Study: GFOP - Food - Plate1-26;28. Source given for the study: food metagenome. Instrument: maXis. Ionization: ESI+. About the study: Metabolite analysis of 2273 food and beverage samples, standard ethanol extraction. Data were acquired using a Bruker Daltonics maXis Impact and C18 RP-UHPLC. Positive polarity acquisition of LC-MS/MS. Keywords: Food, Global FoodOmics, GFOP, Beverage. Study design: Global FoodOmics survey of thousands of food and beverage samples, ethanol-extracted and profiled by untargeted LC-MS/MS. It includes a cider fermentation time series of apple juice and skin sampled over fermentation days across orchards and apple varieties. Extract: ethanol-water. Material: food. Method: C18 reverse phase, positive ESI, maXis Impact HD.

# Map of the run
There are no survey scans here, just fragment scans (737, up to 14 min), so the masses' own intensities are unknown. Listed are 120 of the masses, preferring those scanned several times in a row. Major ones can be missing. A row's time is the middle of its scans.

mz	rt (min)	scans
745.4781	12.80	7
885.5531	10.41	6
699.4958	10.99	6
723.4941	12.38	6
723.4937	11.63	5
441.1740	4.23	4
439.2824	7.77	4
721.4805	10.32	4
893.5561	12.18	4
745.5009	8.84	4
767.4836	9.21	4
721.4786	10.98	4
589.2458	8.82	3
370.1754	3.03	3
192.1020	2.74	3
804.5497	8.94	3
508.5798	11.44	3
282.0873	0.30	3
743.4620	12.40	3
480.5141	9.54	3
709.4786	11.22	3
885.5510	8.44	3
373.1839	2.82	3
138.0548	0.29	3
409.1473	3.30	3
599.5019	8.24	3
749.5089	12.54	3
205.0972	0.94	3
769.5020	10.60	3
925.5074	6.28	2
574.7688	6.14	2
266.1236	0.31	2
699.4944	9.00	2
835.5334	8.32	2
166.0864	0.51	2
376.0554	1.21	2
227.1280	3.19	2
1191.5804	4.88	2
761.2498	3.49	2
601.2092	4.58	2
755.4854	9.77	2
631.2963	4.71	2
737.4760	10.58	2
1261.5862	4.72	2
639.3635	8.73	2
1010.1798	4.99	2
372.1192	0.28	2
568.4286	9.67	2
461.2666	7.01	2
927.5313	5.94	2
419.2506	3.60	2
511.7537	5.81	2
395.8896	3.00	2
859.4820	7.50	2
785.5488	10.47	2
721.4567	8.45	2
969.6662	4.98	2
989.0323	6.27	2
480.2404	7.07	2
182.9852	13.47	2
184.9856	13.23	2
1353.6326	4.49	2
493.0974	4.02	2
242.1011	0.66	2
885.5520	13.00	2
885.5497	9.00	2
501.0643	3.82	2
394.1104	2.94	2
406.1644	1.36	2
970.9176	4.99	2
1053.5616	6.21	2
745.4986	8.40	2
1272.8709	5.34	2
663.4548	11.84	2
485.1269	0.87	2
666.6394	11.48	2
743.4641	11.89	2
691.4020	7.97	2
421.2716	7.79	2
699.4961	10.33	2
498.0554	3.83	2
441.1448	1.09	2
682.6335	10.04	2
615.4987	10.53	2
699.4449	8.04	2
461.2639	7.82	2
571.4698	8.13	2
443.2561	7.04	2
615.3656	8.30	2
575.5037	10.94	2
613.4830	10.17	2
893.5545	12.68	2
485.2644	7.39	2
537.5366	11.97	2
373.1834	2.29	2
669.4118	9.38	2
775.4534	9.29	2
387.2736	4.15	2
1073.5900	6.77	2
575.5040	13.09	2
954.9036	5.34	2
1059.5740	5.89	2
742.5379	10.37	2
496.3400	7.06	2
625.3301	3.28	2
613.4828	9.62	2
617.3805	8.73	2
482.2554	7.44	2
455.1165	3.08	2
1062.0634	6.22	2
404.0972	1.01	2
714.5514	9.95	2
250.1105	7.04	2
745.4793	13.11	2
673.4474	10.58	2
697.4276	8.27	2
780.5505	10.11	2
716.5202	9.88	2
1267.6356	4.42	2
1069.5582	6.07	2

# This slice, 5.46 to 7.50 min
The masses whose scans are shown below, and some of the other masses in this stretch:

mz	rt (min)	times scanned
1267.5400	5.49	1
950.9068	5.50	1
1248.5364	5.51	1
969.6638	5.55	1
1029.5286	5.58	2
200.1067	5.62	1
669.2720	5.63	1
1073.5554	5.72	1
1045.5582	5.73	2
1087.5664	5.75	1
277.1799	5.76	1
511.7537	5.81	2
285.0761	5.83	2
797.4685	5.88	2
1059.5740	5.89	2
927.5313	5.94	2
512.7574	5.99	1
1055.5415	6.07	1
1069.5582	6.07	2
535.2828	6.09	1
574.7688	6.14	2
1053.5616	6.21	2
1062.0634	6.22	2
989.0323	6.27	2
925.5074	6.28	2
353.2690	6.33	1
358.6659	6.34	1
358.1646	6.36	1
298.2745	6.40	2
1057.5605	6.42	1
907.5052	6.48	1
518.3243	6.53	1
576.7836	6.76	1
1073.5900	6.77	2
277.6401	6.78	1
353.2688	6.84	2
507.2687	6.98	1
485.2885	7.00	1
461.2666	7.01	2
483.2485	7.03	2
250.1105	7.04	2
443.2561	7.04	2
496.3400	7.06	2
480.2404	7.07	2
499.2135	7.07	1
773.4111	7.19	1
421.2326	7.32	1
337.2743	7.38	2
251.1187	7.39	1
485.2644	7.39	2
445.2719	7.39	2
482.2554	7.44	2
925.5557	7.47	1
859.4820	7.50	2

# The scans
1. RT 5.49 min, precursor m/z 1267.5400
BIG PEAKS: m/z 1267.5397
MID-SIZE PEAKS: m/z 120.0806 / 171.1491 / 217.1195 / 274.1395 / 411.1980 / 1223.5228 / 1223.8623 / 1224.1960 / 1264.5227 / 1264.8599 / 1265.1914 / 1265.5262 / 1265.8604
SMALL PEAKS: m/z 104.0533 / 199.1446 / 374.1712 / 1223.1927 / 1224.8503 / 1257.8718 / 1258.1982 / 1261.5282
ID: Fragments with one fitting formula: 171.1491 C9H19N2O+, 120.0806 C8H10N+. Formula: undetermined. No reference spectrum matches.

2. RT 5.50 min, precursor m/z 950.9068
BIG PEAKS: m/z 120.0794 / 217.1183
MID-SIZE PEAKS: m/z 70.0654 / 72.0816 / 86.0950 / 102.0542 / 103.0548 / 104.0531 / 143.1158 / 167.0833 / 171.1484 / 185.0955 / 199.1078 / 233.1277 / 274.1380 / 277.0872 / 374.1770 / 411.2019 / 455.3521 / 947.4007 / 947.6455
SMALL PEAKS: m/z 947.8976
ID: Fragments with one fitting formula: 70.0654 C4H8N+. Formula: undetermined. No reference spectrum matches.

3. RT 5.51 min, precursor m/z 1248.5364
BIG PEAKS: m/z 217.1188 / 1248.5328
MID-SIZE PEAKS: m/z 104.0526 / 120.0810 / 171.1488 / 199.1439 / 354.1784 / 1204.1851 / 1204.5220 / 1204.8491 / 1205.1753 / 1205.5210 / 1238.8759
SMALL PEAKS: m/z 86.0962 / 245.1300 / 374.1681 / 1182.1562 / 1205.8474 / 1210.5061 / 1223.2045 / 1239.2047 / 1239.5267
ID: Fragments with one fitting formula: 171.1488 C9H19N2O+, 120.0810 C8H10N+, 86.0962 C5H12N+. Formula: undetermined. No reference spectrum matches.

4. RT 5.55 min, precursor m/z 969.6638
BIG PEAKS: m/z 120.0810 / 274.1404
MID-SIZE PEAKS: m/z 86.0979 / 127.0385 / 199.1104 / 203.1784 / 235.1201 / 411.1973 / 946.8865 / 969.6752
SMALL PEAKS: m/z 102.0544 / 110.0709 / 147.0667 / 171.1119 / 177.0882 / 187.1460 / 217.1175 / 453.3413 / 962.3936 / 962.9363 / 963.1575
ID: Fragments with one fitting formula: 147.0667 C7H7N4+, 127.0385 C6H7O3+, 120.0810 C8H10N+, 110.0709 C5H8N3+, 102.0544 C4H8NO2+. Formula: undetermined. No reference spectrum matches.

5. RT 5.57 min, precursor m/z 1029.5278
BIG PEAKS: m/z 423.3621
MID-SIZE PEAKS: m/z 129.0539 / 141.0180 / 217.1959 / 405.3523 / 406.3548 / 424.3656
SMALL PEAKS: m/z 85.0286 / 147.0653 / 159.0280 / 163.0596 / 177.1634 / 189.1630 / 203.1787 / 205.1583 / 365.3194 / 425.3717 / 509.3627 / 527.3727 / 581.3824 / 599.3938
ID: [M+H]+ of C51H80O21: Pisumsaponin I, CC1OC(OC2C(OC3C(OC4CCC5(C)C(CCC6(C)C5CC=C5C7CC(C)(C)CC(OC(=O)CC(=O)O)C7(C)CCC56C)C4(C)CO)OC(C(=O)O)C(O)C3O)OC(CO)C(O)C2O)C(O)C(O)C1O, or an isomer much like it. Estimated probability 0.92.
Peak assignments: 599.3938 = C36H55O7+ | 581.3824 = C36H53O6+ | 509.3627 = C33H49O4+ | 423.3621 = C30H47O+ | 405.3523 = C30H45+ | 365.3194 = C27H41+ | 203.1787 = C15H23+ | 189.1630 = C14H21+ | 177.1634 = C13H21+ | 163.0596 = C6H11O5+ | 159.0280 = C6H7O5+ | 147.0653 = C6H11O4+ | 141.0180 = C6H5O4+ | 129.0539 = C6H9O3+

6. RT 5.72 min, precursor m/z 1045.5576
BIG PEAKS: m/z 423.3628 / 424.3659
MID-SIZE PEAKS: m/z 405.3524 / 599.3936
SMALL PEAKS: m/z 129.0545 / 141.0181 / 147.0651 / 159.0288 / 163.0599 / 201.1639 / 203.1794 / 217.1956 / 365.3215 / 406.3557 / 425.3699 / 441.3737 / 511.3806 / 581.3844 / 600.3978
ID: Ion C52H85O21+, likely [M+H]+ of C52H84O21; structure open. Estimated probability 0.95.
Chance of each structure for C52H84O21 [M+H]+: CC1OC(OC2C(OC3C(OC4CCC5(C)C(CCC6(C)C5CC=C5C7CC(C)(C)CC(OC8OCC(O)C(O)C8O)C7(C)CCC56C)C4(C)CO)OC(C(=O)O)C(O)C3O)OCC(O)C2O)C(O)C(O)C1O 18% | something else 82%
Peak assignments: 599.3936 = C36H55O7+ | 581.3844 = C36H53O6+ | 423.3628 = C30H47O+ | 217.1956 = C16H25+ | 203.1794 = C15H23+ | 147.0651 = C6H11O4+ | 141.0181 = C6H5O4+ | 129.0545 = C6H9O3+

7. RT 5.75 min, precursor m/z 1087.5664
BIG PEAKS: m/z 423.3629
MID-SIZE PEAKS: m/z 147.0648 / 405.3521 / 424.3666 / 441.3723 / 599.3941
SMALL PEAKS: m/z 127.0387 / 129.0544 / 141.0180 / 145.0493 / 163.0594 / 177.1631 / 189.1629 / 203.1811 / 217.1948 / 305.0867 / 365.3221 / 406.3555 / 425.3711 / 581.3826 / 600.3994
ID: Ion formula C54H87O22+; adduct and structure open.

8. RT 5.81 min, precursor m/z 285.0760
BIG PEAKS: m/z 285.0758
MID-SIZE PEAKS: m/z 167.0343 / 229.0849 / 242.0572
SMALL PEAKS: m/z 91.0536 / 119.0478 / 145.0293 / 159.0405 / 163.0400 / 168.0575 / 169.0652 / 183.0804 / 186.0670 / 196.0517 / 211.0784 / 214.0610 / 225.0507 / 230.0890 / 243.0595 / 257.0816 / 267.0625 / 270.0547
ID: [M+H]+ of C16H12O5; best candidate, uncertain: Prunetin, COc1cc(O)c2c(=O)c(-c3ccc(O)cc3)coc2c1. Estimated probability 0.55.
Chance of each structure for C16H12O5 [M+H]+: Prunetin, COc1cc(O)c2c(=O)c(-c3ccc(O)cc3)coc2c1 55% | 4,5-dihydroxy-7-methoxy-3-phenylchromen-2-one, COc1cc(O)c2c(O)c(-c3ccccc3)c(=O)oc2c1 3% | something else 42%
Peak assignments: 285.0758 = C16H13O5+ precursor | 242.0572 = C14H10O4+• | 229.0849 = C14H13O3+ (loss of C2O2) | 196.0517 = C13H8O2+• | 186.0670 = C12H10O2+• | 183.0804 = C13H11O+ | 169.0652 = C12H9O+ | 168.0575 = C12H8O+• | 167.0343 = C8H7O4+ | 91.0536 = C7H7+

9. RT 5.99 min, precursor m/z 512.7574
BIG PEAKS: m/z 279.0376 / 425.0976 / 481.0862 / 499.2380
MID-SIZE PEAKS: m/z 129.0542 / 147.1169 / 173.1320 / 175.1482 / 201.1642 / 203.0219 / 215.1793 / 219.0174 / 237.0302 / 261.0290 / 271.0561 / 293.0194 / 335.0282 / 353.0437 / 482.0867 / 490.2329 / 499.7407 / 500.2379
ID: Fragments with one fitting formula: 173.1320 C13H17+, 147.1169 C11H15+, 129.0542 C6H9O3+. Formula: undetermined. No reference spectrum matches.

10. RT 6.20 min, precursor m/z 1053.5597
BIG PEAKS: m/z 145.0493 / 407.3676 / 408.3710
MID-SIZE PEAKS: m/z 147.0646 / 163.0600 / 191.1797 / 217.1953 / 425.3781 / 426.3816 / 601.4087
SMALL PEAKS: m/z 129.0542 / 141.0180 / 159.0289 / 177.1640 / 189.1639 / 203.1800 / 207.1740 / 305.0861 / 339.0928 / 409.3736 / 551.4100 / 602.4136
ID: Tentatively CC1OC(OC2C(OC3C(OC4CCC5(C)C(CCC6(C)C5CC=C5C7CC(C)(C)CC(O)C7(C)CCC56C)C4(C)C)OC(C(=O)O)C(O)C3O)OC(CO)C(O)C2OC2OC(CO)C(O)C(O)C2O)C(O)C(O)C1O or a related isomer (C54H88O22, [M+H-2H2O]+). Estimated probability 0.51.
Chance of each structure for C54H88O22 [M+H-2H2O]+: CC1OC(OC2C(OC3C(OC4CCC5(C)C(CCC6(C)C5CC=C5C7CC(C)(C)CC(O)C7(C)CCC56C)C4(C)C)OC(C(=O)O)C(O)C3O)OC(CO)C(O)C2OC2OC(CO)C(O)C(O)C2O)C(O)C(O)C1O 8% | CC1OC(OC2C(OC3C(OC4CCC5(C)C(CCC6(C)C5CC=C5C7CC(C)(C)CC(OC8OC(CO)C(O)C(O)C8O)C7(C)CCC56C)C4(C)C)OC(C(=O)O)C(O)C3O)OC(CO)C(O)C2O)C(O)C(O)C1O 5% | something else 87%
Peak assignments: 601.4087 = C36H57O7+ | 425.3781 = C30H49O+ | 407.3676 = C30H47+ | 305.0861 = C12H17O9+ | 217.1953 = C16H25+ | 207.1740 = C14H23O+ | 203.1800 = C15H23+ | 191.1797 = C14H23+ | 189.1639 = C14H21+ | 177.1640 = C13H21+ | 163.0600 = C6H11O5+ | 159.0289 = C6H7O5+ | 147.0646 = C6H11O4+ | 145.0493 = C6H9O4+ | 141.0180 = C6H5O4+ | 129.0542 = C6H9O3+

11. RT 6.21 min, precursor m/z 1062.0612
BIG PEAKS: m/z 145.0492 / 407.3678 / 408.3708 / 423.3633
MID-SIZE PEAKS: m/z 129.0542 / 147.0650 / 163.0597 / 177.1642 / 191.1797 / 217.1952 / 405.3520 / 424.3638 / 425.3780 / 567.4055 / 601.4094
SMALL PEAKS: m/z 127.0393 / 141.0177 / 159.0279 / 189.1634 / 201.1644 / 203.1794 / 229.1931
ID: Fragments with one fitting formula: 163.0597 C6H11O5+, 147.0650 C6H11O4+, 145.0492 C6H9O4+, 129.0542 C6H9O3+, 127.0393 C6H7O3+. Formula: undetermined. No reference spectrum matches.

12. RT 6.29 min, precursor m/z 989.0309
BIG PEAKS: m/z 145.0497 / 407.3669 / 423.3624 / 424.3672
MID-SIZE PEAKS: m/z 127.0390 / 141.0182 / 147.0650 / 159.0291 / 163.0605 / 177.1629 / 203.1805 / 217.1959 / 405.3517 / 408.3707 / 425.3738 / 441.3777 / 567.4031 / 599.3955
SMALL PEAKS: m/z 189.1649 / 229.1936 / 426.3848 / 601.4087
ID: Fragments with one fitting formula: 147.0650 C6H11O4+, 145.0497 C6H9O4+, 141.0182 C6H5O4+, 127.0390 C6H7O3+. Formula: undetermined. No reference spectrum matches.

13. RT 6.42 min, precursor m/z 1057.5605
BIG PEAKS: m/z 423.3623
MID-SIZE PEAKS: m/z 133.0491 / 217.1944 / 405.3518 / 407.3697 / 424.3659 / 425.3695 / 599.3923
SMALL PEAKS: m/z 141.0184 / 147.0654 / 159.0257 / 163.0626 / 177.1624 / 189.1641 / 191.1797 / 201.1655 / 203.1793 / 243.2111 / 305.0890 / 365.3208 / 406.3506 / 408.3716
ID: Ion formula C53H85O21+; adduct and structure open. Estimated probability 0.94.
Peak assignments: 599.3923 = C36H55O7+ | 423.3623 = C30H47O+ | 405.3518 = C30H45+ | 365.3208 = C27H41+ | 243.2111 = C18H27+ | 217.1944 = C16H25+ | 203.1793 = C15H23+ | 191.1797 = C14H23+ | 189.1641 = C14H21+ | 147.0654 = C6H11O4+ | 141.0184 = C6H5O4+ | 133.0491 = C5H9O4+

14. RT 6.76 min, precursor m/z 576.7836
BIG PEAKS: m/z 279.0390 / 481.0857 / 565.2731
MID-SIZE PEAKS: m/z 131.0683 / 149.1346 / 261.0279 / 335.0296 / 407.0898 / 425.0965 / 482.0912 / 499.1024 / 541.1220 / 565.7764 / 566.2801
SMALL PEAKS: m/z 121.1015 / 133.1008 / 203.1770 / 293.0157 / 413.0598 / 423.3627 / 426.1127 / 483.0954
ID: Fragments with one fitting formula: 133.1008 C10H13+. Formula: undetermined. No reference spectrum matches.

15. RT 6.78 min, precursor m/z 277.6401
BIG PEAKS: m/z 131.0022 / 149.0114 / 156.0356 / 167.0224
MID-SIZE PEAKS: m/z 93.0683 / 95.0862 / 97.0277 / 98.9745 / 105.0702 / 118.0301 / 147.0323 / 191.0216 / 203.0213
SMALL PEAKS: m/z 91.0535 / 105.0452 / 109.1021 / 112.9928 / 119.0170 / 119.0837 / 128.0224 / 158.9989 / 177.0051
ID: Formula: undetermined. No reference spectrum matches.

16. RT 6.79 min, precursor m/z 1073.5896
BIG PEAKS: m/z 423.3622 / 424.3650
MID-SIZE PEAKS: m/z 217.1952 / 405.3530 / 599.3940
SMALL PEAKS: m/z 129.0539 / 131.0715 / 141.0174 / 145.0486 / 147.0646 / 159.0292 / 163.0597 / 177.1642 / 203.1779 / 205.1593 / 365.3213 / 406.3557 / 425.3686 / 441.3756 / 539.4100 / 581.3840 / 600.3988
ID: Ion C54H89O21+, likely [M+H]+ of C54H88O21; structure open. Estimated probability 0.89.
Peak assignments: 599.3940 = C36H55O7+ | 423.3622 = C30H47O+ | 217.1952 = C16H25+ | 177.1642 = C13H21+ | 163.0597 = C6H11O5+ | 159.0292 = C6H7O5+ | 147.0646 = C6H11O4+ | 145.0486 = C6H9O4+ | 141.0174 = C6H5O4+

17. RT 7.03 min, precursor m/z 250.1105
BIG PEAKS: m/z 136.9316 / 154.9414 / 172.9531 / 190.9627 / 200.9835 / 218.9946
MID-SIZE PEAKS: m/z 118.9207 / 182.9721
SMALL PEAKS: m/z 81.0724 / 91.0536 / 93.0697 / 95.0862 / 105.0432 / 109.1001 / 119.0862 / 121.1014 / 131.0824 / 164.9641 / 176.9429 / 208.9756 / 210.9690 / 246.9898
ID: Fragments with one fitting formula: 93.0697 C7H9+, 91.0536 C7H7+. Formula: undetermined. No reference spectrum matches.

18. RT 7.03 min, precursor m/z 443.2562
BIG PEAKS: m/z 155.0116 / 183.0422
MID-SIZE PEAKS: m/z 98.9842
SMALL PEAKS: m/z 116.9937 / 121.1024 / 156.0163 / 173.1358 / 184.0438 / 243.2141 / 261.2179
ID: Ion formula C23H40O6P+; adduct and structure open. This ion alone may not settle the call. Estimated probability 0.95.
Peak assignments: 183.0422 = C5H12O5P+ | 98.9842 = H4O4P+

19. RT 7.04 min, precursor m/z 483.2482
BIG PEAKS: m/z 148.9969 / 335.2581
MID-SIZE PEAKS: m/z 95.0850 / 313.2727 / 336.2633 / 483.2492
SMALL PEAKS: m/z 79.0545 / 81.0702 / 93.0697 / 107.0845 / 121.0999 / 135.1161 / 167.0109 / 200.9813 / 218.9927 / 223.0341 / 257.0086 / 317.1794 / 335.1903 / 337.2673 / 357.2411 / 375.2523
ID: Ion C23H41NaO7P+, likely [M+Na]+ of C23H41O7P; structure open. Estimated probability 0.97. Class: Glycerophospholipids.
Chance of each structure for C23H41O7P [M+Na]+: CCC=CCC=CCC=CCCCCCCCC(=O)OCC(O)COP(=O)(O)OCC 43% | CCC=CCC=CCC=CCCCCCCCC(=O)OC(CO)COP(=O)(O)OCC (in silico) 3% | something else 54%
Peak assignments: 483.2492 = C23H41NaO7P+ precursor | 375.2523 = C23H35O4+ | 335.2581 = C21H35O3+ | 313.2727 = C19H37O3+ | 223.0341 = C5H13NaO6P+ | 148.9969 = C2H7NaO4P+ | 135.1161 = C10H15+ | 107.0845 = C8H11+ | 95.0850 = C7H11+ | 93.0697 = C7H9+ | 81.0702 = C6H9+

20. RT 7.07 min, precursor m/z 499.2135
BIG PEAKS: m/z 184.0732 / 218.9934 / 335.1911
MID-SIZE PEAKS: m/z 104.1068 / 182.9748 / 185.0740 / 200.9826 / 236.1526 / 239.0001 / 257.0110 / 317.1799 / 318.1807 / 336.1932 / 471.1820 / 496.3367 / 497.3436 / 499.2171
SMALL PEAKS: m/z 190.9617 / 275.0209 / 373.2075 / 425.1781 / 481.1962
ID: Neutral losses: C2H4 to 471.1820. Fragments with one fitting formula: 104.1068 C5H14NO+. Formula: undetermined. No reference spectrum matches.

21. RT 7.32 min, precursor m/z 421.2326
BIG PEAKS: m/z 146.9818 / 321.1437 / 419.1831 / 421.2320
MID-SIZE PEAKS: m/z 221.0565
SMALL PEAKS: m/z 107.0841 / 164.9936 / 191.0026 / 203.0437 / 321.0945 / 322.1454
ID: Ion C18H39NaO7P+, likely [M+Na]+ of C18H39O7P; structure open. Estimated probability 0.94.
Chance of each structure for C18H39O7P [M+Na]+: Tri(butoxyethyl)phosphate, CCCCOCCOP(=O)(OCCOCCCC)OCCOCCCC 16% | something else 84%
Peak assignments: 421.2320 = C18H39NaO7P+ precursor | 321.1437 = C12H27NaO6P+ | 203.0437 = C6H13NaO4P+ | 146.9818 = C2H5NaO4P+

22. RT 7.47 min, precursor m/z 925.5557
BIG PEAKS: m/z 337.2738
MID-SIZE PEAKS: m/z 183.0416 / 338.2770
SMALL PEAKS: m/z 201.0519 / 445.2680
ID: Ion C46H87O14P2+, likely [2M+H]+ of C23H43O7P; structure open. This ion alone may not settle the call. Estimated probability 0.74.
Peak assignments: 337.2738 = C21H37O3+ | 201.0519 = C5H14O6P+ | 183.0416 = C5H12O5P+

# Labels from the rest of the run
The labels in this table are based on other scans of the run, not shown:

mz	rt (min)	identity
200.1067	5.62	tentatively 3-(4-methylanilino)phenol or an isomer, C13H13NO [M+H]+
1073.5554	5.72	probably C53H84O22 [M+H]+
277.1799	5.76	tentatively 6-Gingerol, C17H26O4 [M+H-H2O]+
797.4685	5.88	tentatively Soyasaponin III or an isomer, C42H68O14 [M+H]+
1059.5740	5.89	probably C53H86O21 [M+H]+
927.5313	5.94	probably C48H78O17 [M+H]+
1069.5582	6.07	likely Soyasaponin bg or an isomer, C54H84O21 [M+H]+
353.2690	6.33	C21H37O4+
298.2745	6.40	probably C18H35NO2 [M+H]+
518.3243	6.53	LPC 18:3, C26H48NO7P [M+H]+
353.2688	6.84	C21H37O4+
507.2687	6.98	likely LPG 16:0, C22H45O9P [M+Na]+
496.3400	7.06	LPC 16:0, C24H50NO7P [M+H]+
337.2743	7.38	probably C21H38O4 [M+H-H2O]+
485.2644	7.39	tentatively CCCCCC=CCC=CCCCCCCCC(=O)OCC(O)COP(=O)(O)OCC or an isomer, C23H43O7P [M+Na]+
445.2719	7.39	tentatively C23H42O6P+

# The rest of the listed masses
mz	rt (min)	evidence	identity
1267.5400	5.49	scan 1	unknown
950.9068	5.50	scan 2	unknown
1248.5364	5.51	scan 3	unknown
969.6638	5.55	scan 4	unknown
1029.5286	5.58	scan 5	Pisumsaponin I or an isomer, C51H80O21 [M+H]+
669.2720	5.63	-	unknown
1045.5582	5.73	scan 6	probably C52H84O21 [M+H]+
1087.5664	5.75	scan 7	probably C54H87O22+
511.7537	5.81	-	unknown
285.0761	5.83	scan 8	tentatively Prunetin, C16H12O5 [M+H]+
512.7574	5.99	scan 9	unknown
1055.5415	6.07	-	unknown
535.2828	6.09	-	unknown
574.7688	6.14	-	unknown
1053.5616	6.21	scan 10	tentatively CC1OC(OC2C(OC3C(OC4CCC5(C)C(CCC6(C)C5CC=C5C7CC(C)(C)CC(O)C7(C)CCC56C)C4(C)C)OC(C(=O)O)C(O)C3O)OC(CO)C(O)C2OC2OC(CO)C(O)C(O)C2O)C(O)C(O)C1O or an isomer, C54H88O22 [M+H-2H2O]+
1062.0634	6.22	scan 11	unknown
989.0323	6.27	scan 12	unknown
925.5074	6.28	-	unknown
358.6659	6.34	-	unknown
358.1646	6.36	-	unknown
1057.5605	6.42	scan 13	C53H85O21+
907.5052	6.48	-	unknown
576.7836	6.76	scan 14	unknown
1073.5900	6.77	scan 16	probably C54H88O21 [M+H]+
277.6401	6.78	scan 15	unknown
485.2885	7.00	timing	probably [M+H]+ of the molecule that gives 507.2687 (likely LPG 16:0)
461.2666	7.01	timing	probably [M+H]+ of the molecule that gives 483.2485 (C23H41O7P)
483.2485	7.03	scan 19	probably C23H41O7P [M+Na]+
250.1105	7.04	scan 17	unknown
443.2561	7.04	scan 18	probably C23H40O6P+
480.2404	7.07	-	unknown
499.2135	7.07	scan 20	unknown
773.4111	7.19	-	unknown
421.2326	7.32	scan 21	probably C18H39O7P [M+Na]+
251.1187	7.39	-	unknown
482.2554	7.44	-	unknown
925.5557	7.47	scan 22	probably C23H43O7P [2M+H]+
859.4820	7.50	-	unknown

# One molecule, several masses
- At 6.98 min, 2 masses probably come from one molecule, likely LPG 16:0 (C22H45O9P): 507.2687 [M+Na]+ and 485.2885 [M+H]+.
- At 7.03 min, 2 masses probably come from one molecule, C23H41O7P: 483.2485 [M+Na]+ and 461.2666 [M+H]+.